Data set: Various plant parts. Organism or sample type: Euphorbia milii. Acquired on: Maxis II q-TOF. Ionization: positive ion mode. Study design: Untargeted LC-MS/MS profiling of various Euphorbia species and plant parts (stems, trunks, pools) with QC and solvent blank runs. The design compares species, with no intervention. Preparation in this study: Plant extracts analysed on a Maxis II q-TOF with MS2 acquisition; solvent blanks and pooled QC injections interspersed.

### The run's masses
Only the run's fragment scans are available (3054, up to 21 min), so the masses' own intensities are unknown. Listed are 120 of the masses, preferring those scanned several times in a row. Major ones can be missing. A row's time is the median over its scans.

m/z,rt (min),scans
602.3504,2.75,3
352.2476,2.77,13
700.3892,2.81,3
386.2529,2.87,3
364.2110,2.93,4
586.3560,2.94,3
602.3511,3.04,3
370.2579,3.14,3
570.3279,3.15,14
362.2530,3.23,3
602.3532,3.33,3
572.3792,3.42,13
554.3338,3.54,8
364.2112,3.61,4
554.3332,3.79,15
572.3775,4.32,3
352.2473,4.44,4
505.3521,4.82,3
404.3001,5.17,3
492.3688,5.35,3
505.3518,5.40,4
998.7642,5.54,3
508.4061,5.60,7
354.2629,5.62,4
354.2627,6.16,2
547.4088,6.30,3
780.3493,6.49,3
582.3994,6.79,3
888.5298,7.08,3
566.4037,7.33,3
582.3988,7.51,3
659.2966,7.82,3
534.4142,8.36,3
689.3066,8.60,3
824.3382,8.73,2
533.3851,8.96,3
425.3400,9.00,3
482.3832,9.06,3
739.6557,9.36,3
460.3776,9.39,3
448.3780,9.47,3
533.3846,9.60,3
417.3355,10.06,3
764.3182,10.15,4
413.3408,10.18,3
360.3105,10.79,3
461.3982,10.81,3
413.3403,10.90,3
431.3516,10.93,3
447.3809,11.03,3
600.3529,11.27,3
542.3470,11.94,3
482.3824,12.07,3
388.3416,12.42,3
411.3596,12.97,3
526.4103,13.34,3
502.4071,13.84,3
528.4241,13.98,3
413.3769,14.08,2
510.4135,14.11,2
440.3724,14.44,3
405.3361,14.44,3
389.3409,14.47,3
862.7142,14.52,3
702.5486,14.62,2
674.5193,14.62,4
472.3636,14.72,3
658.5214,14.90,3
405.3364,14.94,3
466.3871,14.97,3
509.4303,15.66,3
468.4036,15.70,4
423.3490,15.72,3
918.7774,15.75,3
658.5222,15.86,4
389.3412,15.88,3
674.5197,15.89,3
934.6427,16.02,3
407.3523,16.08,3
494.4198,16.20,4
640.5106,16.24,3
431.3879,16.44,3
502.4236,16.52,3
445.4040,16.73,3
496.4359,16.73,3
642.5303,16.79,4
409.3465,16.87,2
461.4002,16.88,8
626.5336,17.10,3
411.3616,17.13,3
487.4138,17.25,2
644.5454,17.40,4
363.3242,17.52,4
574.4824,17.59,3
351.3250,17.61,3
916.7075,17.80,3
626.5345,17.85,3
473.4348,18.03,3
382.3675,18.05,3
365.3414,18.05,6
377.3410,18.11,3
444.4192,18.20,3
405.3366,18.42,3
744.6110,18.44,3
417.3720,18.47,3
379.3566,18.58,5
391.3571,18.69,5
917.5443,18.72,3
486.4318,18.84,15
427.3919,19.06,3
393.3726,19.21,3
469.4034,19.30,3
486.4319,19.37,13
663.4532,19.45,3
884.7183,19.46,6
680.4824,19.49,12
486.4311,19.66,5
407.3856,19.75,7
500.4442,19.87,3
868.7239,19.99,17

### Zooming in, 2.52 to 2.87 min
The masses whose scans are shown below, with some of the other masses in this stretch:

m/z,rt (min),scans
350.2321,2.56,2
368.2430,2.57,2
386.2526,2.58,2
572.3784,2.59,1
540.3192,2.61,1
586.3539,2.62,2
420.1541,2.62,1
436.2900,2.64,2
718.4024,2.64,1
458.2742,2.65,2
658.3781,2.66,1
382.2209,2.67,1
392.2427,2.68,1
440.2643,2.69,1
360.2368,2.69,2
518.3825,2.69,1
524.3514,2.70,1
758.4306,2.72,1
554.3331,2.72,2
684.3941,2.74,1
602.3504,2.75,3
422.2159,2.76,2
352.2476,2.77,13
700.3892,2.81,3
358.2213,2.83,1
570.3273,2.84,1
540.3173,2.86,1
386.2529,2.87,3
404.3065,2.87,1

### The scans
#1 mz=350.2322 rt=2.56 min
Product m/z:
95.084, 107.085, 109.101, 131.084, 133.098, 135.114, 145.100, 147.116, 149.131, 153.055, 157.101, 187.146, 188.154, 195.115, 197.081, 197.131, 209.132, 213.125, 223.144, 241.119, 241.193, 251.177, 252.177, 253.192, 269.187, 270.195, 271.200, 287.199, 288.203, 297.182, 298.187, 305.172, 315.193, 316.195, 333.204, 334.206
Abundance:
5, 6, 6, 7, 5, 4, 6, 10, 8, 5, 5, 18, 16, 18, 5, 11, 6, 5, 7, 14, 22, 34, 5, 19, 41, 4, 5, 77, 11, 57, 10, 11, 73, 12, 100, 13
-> C20H32NO4+; most likely C20H28O4 as [M+NH4]+. No structure assigned.

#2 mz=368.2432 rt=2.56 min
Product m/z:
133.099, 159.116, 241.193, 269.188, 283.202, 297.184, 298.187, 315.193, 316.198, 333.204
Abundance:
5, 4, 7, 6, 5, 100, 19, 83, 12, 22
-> C20H34NO5+; most likely C20H30O5 as [M+NH4]+. No structure assigned.

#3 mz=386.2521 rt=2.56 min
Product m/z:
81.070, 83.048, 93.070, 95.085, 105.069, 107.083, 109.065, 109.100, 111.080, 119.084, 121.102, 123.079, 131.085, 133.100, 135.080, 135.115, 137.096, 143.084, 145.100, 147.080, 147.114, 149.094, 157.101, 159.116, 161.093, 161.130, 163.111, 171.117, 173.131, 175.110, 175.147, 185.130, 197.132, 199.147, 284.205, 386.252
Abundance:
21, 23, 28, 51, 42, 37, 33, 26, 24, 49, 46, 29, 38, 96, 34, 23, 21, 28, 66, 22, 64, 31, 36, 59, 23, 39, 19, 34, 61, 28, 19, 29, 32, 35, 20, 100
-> Tentative composition C20H36NO6+.

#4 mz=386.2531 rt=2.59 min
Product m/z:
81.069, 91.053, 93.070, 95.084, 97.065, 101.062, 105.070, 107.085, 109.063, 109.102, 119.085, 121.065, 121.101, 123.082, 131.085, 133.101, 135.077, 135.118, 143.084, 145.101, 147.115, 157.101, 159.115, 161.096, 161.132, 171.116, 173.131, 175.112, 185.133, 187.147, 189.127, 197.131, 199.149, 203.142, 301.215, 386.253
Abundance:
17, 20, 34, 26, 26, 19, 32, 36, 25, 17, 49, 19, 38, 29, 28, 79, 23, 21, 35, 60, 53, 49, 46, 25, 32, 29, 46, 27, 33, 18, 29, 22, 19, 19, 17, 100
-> Level 3: related to the [M+NH4]+ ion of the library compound, CC1CCC2(C)C(CC(O)C(O)C23CO3)C1(C)CCC1=CC(=O)OC1O, with +H2 (+2.0157 Da). That gives C20H32O6 ([M+NH4]+). Treat the relationship as a lead only.

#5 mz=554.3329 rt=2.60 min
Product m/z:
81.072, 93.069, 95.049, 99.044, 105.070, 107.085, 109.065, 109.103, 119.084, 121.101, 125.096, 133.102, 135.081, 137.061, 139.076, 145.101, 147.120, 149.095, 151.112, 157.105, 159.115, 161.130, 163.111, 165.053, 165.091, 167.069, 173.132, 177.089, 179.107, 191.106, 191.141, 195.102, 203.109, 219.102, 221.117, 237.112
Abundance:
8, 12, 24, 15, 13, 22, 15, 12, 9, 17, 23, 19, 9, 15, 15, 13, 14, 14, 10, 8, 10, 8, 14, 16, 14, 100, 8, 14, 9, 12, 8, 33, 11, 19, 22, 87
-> Tentative composition C29H48NO9+.

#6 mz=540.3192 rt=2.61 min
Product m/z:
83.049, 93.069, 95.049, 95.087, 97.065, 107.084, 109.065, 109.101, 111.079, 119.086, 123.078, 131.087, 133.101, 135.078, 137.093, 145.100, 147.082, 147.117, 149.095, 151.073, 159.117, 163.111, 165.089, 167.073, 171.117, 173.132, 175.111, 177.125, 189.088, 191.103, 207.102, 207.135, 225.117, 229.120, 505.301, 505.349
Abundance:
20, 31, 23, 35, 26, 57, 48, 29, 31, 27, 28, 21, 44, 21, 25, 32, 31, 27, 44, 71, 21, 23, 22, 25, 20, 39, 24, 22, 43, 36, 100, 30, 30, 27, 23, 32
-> Ion formula C28H46NO9+; adduct and structure open.

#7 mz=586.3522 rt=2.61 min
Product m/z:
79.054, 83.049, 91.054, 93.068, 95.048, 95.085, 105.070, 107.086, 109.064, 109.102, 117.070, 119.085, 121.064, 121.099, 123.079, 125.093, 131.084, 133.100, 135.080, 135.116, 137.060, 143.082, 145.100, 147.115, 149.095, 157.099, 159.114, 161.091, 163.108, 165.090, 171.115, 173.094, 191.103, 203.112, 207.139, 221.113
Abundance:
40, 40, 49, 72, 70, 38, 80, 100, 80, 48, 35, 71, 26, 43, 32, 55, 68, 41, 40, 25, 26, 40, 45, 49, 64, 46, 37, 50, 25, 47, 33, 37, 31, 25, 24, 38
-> C30H52NO10+; most likely C30H48O10 as [M+NH4]+. No structure assigned.

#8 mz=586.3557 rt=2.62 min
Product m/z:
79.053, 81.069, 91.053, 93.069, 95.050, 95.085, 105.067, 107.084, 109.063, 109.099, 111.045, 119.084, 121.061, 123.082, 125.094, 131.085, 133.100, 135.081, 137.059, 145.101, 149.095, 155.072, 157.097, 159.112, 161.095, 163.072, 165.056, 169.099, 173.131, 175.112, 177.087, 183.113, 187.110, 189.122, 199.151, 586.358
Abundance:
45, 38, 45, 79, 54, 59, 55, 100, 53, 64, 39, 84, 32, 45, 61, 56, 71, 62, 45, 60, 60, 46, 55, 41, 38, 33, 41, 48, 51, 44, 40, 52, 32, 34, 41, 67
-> Ion formula C30H52NO10+; adduct and structure open. This scan alone may not settle the call.

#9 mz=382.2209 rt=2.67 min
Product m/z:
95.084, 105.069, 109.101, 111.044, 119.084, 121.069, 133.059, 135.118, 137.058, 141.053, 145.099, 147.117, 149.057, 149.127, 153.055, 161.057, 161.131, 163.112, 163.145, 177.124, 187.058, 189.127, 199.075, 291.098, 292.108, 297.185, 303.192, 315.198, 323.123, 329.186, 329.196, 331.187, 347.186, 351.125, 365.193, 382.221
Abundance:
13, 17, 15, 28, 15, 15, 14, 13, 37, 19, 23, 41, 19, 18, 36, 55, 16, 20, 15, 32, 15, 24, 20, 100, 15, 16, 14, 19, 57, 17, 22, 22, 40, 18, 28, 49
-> Precursor loses NH3 to 365.193, H2O + NH3 to 347.186. Ion formula C18H33NNaO6+; adduct and structure open. Another ion of the same compound would help confirm this.

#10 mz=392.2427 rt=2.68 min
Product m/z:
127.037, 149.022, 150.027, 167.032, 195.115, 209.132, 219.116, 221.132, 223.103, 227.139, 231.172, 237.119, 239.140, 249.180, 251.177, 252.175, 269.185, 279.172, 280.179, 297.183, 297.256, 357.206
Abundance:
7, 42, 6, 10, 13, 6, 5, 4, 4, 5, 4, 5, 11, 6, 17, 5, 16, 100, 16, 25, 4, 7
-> C22H34NO5+; most likely C22H30O5 as [M+NH4]+. No structure assigned. Likely class: Prenol lipids.

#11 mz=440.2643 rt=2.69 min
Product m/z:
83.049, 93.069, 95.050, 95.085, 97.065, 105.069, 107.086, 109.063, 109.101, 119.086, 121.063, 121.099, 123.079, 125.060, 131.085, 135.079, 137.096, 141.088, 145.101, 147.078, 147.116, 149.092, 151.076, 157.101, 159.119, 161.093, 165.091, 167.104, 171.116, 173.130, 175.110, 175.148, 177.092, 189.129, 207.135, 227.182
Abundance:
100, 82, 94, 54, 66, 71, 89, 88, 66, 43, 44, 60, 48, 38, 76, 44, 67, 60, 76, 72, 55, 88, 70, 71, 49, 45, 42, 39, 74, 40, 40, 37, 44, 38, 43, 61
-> Tentative composition C23H38NO7+.

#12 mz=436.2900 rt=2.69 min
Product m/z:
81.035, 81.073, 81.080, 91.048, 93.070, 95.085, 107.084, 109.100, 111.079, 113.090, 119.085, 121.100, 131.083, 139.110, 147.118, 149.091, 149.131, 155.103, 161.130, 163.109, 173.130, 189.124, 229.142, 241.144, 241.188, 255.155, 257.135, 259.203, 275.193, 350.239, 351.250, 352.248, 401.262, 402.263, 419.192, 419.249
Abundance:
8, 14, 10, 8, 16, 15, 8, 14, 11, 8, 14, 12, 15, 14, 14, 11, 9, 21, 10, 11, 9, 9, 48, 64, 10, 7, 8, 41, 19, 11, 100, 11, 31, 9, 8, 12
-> Fragments with one fitting formula: 81.035 C5H5O+. No confident formula. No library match.

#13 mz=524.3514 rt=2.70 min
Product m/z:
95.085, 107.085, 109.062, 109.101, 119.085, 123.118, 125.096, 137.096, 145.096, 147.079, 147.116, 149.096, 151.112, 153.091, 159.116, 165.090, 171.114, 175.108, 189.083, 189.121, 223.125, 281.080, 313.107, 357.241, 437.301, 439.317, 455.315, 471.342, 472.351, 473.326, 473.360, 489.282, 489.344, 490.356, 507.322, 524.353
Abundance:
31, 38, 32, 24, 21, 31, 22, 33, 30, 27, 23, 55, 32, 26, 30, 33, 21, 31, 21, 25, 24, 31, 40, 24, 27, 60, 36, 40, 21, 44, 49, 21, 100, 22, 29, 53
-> Precursor loses NH3 to 507.322. Fragments with one fitting formula: 123.118 C9H15+. No confident formula. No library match.

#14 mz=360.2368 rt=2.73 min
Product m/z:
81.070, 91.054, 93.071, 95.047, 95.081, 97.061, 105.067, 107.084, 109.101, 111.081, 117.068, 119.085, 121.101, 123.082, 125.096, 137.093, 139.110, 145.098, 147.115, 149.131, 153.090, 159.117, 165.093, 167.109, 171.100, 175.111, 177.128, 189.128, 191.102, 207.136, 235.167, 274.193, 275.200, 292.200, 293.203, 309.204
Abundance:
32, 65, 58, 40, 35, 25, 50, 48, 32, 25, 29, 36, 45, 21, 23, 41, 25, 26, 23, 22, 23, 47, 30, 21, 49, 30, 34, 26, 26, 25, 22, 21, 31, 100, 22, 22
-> C18H34NO6+; most likely C18H30O6 as [M+NH4]+. No structure assigned. This scan alone may not settle the call.

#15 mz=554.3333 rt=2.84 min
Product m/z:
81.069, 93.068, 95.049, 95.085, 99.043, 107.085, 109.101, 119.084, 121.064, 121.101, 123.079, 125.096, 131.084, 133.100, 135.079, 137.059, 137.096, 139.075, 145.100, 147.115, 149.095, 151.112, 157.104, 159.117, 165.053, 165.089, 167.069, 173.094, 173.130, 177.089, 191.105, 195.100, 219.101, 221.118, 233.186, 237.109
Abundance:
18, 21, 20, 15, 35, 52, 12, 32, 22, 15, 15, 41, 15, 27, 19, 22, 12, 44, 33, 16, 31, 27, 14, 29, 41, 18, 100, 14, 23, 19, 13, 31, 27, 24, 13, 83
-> Tentative composition C29H48NO9+.

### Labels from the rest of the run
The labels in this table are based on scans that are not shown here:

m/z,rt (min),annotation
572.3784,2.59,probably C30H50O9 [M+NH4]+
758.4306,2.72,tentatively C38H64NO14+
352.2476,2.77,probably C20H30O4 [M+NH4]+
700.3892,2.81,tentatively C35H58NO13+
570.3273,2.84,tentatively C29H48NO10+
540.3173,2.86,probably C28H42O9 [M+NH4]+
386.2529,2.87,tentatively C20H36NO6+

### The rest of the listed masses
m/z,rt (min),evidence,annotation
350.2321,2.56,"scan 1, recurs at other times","probably C20H28O4 [M+NH4]+ (perhaps background, or a peak's tail)"
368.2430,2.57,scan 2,probably C20H30O5 [M+NH4]+
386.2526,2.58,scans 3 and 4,probably C20H32O6 [M+NH4]+
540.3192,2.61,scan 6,C28H46NO9+
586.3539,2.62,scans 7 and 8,probably C30H48O10 [M+NH4]+
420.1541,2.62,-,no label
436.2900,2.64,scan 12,no label
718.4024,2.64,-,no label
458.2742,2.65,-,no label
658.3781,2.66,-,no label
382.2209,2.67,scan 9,probably C18H33NNaO6+
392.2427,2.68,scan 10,probably C22H30O5 [M+NH4]+
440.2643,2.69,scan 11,tentatively C23H38NO7+
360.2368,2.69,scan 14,probably C18H30O6 [M+NH4]+
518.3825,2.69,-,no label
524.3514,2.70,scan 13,no label
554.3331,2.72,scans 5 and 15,tentatively C29H48NO9+
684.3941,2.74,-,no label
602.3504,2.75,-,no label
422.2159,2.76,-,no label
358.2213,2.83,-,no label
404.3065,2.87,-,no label